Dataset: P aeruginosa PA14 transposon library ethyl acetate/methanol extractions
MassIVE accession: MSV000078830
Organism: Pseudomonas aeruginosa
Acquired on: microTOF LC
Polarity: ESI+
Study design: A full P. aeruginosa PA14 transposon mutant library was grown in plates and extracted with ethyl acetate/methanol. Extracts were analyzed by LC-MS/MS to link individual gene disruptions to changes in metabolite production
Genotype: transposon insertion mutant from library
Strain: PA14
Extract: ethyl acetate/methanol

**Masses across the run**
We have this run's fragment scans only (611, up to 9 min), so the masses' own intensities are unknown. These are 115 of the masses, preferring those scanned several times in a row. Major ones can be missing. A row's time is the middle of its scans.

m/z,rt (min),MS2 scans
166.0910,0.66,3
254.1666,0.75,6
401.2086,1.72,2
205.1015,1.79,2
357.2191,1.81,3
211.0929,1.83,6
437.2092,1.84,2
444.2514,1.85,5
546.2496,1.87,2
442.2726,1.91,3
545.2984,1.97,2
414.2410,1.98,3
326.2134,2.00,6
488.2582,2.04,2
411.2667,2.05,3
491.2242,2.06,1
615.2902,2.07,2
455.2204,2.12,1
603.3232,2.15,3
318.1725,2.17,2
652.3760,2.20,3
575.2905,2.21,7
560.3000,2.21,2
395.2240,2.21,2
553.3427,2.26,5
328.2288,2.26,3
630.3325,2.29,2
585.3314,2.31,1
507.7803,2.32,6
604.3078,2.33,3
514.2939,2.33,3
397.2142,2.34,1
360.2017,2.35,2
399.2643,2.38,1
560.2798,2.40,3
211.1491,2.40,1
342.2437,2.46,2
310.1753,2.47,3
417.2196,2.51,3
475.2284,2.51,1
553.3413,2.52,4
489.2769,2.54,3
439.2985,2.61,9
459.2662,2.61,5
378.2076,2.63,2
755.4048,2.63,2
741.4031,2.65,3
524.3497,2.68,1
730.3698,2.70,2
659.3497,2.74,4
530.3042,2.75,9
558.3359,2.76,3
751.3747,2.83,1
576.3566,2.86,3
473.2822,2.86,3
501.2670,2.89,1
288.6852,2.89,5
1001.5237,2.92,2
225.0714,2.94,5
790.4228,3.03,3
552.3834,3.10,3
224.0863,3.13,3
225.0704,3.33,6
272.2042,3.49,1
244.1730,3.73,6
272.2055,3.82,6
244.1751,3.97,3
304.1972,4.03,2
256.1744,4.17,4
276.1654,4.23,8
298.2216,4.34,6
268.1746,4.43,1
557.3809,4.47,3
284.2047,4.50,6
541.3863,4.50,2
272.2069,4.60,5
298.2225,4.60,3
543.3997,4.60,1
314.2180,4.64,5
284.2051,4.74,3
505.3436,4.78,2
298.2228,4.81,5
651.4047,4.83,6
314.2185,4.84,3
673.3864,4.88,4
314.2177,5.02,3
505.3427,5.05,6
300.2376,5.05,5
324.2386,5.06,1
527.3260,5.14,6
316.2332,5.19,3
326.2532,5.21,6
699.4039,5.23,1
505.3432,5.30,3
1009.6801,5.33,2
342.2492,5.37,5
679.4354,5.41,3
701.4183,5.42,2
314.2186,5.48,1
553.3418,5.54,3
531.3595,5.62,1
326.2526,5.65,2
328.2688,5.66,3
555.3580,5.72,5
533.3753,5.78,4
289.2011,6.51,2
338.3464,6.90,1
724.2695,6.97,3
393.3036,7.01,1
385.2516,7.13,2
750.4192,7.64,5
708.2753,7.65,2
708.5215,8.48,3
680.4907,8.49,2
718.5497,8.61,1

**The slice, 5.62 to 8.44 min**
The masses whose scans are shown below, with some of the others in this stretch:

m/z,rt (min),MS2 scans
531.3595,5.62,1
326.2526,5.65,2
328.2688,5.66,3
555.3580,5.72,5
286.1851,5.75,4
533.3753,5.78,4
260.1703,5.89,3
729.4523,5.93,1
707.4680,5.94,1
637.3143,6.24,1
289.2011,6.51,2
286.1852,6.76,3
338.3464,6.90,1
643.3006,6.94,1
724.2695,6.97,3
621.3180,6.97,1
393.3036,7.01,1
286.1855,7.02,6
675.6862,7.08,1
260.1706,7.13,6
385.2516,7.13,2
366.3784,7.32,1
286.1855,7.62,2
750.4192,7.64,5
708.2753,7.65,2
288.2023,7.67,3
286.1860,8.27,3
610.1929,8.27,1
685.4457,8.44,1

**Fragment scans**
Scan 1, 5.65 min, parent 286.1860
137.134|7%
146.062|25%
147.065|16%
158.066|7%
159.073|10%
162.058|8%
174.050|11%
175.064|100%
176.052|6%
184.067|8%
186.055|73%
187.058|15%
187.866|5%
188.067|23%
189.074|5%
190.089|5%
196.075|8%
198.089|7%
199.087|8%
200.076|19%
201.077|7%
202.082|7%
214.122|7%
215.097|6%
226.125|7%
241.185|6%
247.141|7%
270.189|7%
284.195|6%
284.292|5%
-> Reads as calcium adduct ion (CaC15H29NNa+).

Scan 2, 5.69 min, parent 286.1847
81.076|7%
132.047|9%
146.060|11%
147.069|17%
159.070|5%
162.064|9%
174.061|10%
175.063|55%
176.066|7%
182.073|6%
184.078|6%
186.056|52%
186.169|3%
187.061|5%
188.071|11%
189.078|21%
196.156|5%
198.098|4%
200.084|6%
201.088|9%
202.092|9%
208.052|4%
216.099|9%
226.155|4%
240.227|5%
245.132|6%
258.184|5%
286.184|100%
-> Reads as calcium adduct ion (CaC15H29NNa+). This scan alone may not settle the call.

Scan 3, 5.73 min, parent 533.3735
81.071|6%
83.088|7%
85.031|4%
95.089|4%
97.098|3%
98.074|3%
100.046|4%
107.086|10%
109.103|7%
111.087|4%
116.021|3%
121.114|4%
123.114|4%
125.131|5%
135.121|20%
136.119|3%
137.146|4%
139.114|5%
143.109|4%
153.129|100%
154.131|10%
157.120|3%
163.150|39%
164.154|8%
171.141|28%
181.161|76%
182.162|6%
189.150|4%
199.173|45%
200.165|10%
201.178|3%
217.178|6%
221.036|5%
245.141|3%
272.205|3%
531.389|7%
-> Tentatively CCCCCCCCCC(CC(=O)OC(CCCCCCC)CC(=O)O)OC1OC(C)C(O)C(O)C1O or a related isomer (C28H52O9, [M+H]+). Class: Fatty Acyls.
Candidates for C28H52O9 [M+H]+, with the chance of each:
  26% CCCCCCCCCC(CC(=O)OC(CCCCCCC)CC(=O)O)OC1OC(C)C(O)C(O)C1O
  18% CCCCCCCCCC(CC(=O)O)OC(=O)CC(CCCCCCC)OC1OC(C)C(O)C(O)C1O
  56% not listed
Peak assignments:
  m/z 217.178 C12H25O3+
  m/z 189.150 C10H21O3+
  m/z 181.161 C12H21O+
  m/z 153.129 C10H17O+
  m/z 125.131 C9H17+
  m/z 109.103 C8H13+
  m/z 107.086 C8H11+
  m/z 81.071 C6H9+

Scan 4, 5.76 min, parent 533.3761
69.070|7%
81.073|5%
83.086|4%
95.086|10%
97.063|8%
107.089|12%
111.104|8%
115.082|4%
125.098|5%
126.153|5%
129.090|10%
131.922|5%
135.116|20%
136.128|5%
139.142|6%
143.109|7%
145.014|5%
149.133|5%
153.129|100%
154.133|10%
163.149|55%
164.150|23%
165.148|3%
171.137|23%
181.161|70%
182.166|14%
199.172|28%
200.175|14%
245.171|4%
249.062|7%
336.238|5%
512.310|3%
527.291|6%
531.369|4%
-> Composition C28H53O9+; not identified further. Some main peaks are unassigned, so the spectrum may be mixed.

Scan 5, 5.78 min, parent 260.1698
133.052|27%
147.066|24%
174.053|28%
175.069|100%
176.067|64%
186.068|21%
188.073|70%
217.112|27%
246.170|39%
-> Reads as calcium adduct ion (CaC15H26N+). This scan alone may not settle the call.

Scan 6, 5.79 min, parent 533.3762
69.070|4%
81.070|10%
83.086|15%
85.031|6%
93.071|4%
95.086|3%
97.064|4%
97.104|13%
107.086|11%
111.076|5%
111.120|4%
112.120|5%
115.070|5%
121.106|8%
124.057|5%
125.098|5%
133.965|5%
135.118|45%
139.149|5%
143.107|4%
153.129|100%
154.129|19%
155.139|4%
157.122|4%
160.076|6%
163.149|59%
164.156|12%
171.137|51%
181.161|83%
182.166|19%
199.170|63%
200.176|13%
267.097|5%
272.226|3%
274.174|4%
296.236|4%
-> Tentatively CCCCCCCCCC(CC(=O)OC(CCCCCCC)CC(=O)O)OC1OC(C)C(O)C(O)C1O or a related isomer (C28H52O9, [M+H]+). Class: Fatty Acyls.
Candidates for C28H52O9 [M+H]+, with the chance of each:
  26% CCCCCCCCCC(CC(=O)OC(CCCCCCC)CC(=O)O)OC1OC(C)C(O)C(O)C1O
  18% CCCCCCCCCC(CC(=O)O)OC(=O)CC(CCCCCCC)OC1OC(C)C(O)C(O)C1O
  56% not listed
Peak assignments:
  m/z 199.170 C12H23O2+
  m/z 171.137 C10H19O2+
  m/z 163.149 C12H19+
  m/z 157.122 C9H17O2+
  m/z 153.129 C10H17O+
  m/z 143.107 C8H15O2+
  m/z 139.149 C10H19+
  m/z 135.118 C10H15+
  m/z 107.086 C8H11+
  m/z 83.086 C6H11+
  m/z 81.070 C6H9+

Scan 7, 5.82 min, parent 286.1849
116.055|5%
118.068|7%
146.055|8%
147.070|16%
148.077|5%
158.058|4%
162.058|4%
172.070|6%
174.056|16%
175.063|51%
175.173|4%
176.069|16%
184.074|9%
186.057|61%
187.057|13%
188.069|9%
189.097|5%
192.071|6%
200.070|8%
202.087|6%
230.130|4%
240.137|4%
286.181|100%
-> Reads as calcium adduct ion (CaC15H29NNa+).

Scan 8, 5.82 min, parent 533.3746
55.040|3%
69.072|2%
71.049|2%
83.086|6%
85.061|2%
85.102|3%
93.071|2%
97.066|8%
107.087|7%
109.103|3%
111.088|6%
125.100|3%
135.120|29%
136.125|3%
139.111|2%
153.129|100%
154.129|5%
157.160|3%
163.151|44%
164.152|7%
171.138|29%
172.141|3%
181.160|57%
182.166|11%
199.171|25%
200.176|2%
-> Ion C28H53O9+, likely [M+H]+ of C28H52O9; structure open. Class: Fatty Acyls.
Peak assignments:
  m/z 199.171 C12H23O2+
  m/z 181.160 C12H21O+
  m/z 171.138 C10H19O2+
  m/z 153.129 C10H17O+
  m/z 107.087 C8H11+
  m/z 97.066 C6H9O+
  m/z 83.086 C6H11+

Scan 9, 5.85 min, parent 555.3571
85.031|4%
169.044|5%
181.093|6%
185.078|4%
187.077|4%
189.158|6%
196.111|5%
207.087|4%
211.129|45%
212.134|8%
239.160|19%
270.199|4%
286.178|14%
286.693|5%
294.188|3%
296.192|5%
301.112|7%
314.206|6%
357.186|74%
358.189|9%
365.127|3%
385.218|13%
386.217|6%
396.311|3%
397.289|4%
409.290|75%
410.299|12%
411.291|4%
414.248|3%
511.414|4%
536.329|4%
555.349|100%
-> Comes out with scan 3, and the two masses fit one molecule, C28H52O9, as [M+H]+ there and [M+Na]+ here. Going by this scan only: Tentatively CCCCCCCCCC(CC(=O)O)OC(=O)CC(CCCCCCC)OC1OC(C)C(O)C(O)C1O or a related isomer (C28H52O9, [M+Na]+). Class: Fatty Acyls.
Candidates for C28H52O9 [M+Na]+, with the chance of each:
  40% CCCCCCCCCC(CC(=O)O)OC(=O)CC(CCCCCCC)OC1OC(C)C(O)C(O)C1O
  15% CCCCCCCCCC(CC(=O)OC(CCCCCCC)CC(=O)O)OC1OC(C)C(O)C(O)C1O
  45% not listed
Peak assignments:
  m/z 555.349 C28H52NaO9+ precursor
  m/z 409.290 C22H42NaO5+ (C6H10O4 lost)
  m/z 397.289 C21H42NaO5+ (C7H10O4 lost)
  m/z 357.186 C16H30NaO7+ (C12H22O2 lost)
  m/z 239.160 C12H24NaO3+
  m/z 211.129 C10H20NaO3+
  m/z 207.087 C8H15O6+
  m/z 187.077 C12H11O2+
  m/z 185.078 C7H14NaO4+

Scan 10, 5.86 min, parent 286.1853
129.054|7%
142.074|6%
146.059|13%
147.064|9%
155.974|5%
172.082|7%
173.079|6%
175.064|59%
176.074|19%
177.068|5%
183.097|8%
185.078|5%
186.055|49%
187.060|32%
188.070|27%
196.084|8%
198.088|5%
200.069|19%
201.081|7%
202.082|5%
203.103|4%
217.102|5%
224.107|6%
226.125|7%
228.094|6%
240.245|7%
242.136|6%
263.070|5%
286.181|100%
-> Reads as calcium adduct ion (CaC15H29NNa+). This scan alone may not settle the call.

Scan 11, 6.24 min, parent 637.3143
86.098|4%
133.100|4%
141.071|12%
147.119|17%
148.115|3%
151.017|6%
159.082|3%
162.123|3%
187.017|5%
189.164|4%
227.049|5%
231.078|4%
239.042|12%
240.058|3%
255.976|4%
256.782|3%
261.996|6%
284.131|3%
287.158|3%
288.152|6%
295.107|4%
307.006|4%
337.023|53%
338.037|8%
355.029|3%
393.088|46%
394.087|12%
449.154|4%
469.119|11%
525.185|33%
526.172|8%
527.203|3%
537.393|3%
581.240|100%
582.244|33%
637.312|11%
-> Best ion formula, uncertain: C33H51O8P2+.
Candidates for C33H50O8P2 [M+H]+, with the chance of each:
  47% CC(C)(C)c1ccc(OP2(=O)OCC3(CO2)COP(=O)(Oc2ccc(C(C)(C)C)cc2C(C)(C)C)OC3)c(C(C)(C)C)c1
  53% not listed
Peak assignments:
  m/z 637.312 C33H51O8P2+ precursor
  m/z 581.240 C29H43O8P2+ (C4H8 lost)
  m/z 525.185 C25H35O8P2+ (C8H16 lost)
  m/z 469.119 C21H27O8P2+ (C12H24 lost)
  m/z 393.088 C15H23O8P2+
  m/z 239.042 C4H17O7P2+
  m/z 141.071 C11H9+
  m/z 133.100 C10H13+

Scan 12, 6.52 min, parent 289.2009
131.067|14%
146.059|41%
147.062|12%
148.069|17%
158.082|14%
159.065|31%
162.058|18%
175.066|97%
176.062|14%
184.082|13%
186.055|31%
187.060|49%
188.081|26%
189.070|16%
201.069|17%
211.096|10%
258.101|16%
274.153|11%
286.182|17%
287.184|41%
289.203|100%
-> Best ion formula, uncertain: C18H26NO2+. The selected precursor is its M+1 isotope peak.

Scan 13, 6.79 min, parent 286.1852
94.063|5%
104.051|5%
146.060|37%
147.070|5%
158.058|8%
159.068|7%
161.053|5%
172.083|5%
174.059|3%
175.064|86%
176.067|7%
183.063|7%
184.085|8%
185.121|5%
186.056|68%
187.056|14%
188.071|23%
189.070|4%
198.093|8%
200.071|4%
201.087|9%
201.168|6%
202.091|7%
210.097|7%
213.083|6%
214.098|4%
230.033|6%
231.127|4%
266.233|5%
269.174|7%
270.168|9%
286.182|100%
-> Reads as calcium adduct ion (CaC15H29NNa+).

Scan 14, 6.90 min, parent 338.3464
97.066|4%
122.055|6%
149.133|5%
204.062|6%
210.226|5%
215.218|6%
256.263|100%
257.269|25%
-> Tentatively N-cyclohexylhexadecanamide, CCCCCCCCCCCCCCCC(=O)NC1CCCCC1 or a related isomer (C22H43NO, [M+H]+). This scan alone may not settle the call.
Peak assignments:
  m/z 256.263 C16H34NO+ (C6H10 lost)
  m/z 149.133 C11H17+
  m/z 97.066 C6H9O+

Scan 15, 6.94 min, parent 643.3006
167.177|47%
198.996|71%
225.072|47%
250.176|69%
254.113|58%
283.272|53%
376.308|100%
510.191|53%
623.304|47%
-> Best ion formula, uncertain: C33H50NaO7P2+. Another ion of the same compound would help confirm this.

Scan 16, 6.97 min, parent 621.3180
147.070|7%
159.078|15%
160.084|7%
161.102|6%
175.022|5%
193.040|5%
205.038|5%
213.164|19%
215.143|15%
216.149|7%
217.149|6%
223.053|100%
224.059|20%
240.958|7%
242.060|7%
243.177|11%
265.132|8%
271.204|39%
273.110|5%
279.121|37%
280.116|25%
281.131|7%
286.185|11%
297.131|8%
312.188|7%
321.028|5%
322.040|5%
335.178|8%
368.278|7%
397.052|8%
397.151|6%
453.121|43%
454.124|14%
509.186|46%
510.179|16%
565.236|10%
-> Ion C33H51O7P2+, likely [M+H]+ of C33H50O7P2; structure open. This scan alone may not settle the call.
Candidates for C33H50O7P2 [M+H]+, with the chance of each:
  10% CC(C)(C)c1ccc(OP2OCC3(CO2)COP(=O)(Oc2ccc(C(C)(C)C)cc2C(C)(C)C)OC3)c(C(C)(C)C)c1
  90% not listed
Peak assignments:
  m/z 509.186 C25H35O7P2+ (C8H16 lost)
  m/z 453.121 C21H27O7P2+ (C12H24 lost)
  m/z 397.151 C16H31O7P2+
  m/z 271.204 C19H27O+
  m/z 215.143 C15H19O+
  m/z 213.164 C16H21+
  m/z 205.038 C4H15O5P2+

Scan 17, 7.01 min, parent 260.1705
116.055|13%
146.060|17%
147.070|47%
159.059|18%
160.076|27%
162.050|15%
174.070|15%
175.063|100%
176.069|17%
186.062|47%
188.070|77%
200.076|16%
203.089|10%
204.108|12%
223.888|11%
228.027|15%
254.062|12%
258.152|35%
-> Reads as calcium adduct ion (CaC15H26N+). This scan alone may not settle the call.

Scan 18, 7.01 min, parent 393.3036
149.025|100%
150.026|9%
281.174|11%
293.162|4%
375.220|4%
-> Ion C22H42NaO4+, likely [M+Na]+ of C22H42O4; structure open.

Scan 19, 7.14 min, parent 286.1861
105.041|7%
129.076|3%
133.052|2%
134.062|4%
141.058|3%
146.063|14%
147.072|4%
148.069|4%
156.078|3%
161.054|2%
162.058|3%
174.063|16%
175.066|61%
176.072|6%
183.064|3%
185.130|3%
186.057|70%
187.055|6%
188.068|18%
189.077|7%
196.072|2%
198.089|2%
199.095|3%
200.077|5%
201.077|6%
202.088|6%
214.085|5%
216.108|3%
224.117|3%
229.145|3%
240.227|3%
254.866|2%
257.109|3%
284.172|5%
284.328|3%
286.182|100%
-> Reads as calcium adduct ion (CaC17H28N+). This scan alone may not settle the call.

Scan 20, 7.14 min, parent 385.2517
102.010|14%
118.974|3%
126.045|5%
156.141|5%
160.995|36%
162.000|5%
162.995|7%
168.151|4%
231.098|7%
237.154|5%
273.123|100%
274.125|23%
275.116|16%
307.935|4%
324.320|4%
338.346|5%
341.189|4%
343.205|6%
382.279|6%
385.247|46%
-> Best ion formula, uncertain: C19H37N4S2+.
Candidates for C19H36N4S2 [M+H]+, with the chance of each:
  10% 6-(dioctylamino)-1H-1,3,5-triazine-2,4-dithione, CCCCCCCCN(CCCCCCCC)c1nc(=S)[nH]c(=S)[nH]1
  6% 6-[bis(2-ethylhexyl)amino]-1H-1,3,5-triazine-2,4-dithione, CCCCC(CC)CN(CC(CC)CCCC)c1nc(=S)[nH]c(=S)[nH]1
  84% not listed
Peak assignments:
  m/z 385.247 C19H37N4S2+ precursor
  m/z 273.123 C11H21N4S2+ (C8H16 lost)
  m/z 231.098 C10H19N2S2+ (C9H18N2 lost)

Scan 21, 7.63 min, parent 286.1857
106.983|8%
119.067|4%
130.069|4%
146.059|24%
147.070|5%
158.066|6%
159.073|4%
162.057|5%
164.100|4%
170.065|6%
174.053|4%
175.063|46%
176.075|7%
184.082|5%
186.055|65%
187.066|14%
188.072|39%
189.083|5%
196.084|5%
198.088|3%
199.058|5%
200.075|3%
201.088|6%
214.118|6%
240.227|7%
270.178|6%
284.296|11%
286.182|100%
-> Reads as calcium adduct ion (CaC15H29NNa+).

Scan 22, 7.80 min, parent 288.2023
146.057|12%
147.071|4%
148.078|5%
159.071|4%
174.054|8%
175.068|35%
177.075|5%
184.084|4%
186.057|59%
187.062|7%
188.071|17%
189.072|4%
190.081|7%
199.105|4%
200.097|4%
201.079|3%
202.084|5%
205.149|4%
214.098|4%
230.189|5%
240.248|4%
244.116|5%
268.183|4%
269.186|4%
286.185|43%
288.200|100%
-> Reads as calcium adduct ion (CaC17H30N+).

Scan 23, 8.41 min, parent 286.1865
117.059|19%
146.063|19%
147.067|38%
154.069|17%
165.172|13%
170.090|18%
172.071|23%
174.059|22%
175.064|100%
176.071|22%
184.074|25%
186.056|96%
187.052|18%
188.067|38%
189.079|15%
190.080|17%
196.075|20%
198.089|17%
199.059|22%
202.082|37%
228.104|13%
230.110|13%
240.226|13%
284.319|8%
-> Reads as calcium adduct ion (CaC17H28N+). This scan alone may not settle the call.

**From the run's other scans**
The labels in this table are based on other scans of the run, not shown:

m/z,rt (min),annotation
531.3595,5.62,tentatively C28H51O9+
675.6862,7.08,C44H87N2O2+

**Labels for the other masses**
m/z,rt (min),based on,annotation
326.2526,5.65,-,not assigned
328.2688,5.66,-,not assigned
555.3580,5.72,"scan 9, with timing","tentatively CCCCCCCCCC(CC(=O)O)OC(=O)CC(CCCCCCC)OC1OC(C)C(O)C(O)C1O or an isomer, C28H52O9 [M+Na]+, though it may just be [M+Na]+ of the molecule that gives 533.3753 (C28H52O9)"
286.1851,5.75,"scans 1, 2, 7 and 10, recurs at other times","probably a calcium adduct ion (perhaps background, or a peak's tail)"
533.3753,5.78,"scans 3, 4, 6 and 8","tentatively CCCCCCCCCC(CC(=O)OC(CCCCCCC)CC(=O)O)OC1OC(C)C(O)C(O)C1O or an isomer, C28H52O9 [M+H]+"
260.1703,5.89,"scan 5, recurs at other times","probably a calcium adduct ion (perhaps background, or a peak's tail)"
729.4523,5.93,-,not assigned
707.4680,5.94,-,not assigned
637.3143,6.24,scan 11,tentatively C33H51O8P2+
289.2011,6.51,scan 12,perhaps an isotope peak of C18H26NO2+
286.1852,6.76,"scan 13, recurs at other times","probably a calcium adduct ion (perhaps background, or a peak's tail)"
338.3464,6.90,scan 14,"tentatively N-cyclohexylhexadecanamide or an isomer, C22H43NO [M+H]+, usually a lab contaminant"
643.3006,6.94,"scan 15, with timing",probably [M+Na]+ of the molecule that gives 621.3180 (C33H50O7P2)
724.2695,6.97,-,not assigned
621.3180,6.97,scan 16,probably C33H50O7P2 [M+H]+
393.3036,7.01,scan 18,probably C22H42O4 [M+Na]+
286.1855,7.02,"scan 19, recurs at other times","probably a calcium adduct ion (perhaps background, or a peak's tail)"
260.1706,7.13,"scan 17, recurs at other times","probably a calcium adduct ion (perhaps background, or a peak's tail)"
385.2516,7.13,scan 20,tentatively C19H37N4S2+
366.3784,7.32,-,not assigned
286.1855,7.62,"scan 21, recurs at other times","probably a calcium adduct ion (perhaps background, or a peak's tail)"
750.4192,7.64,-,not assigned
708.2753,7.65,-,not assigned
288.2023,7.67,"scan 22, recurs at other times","probably a calcium adduct ion (perhaps background, or a peak's tail)"
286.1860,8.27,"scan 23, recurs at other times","probably a calcium adduct ion (perhaps background, or a peak's tail)"
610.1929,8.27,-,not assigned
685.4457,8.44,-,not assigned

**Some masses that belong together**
- At 6.97 min, 2 masses probably come from one molecule, C33H50O7P2: 621.3180 [M+H]+ and 643.3006 [M+Na]+.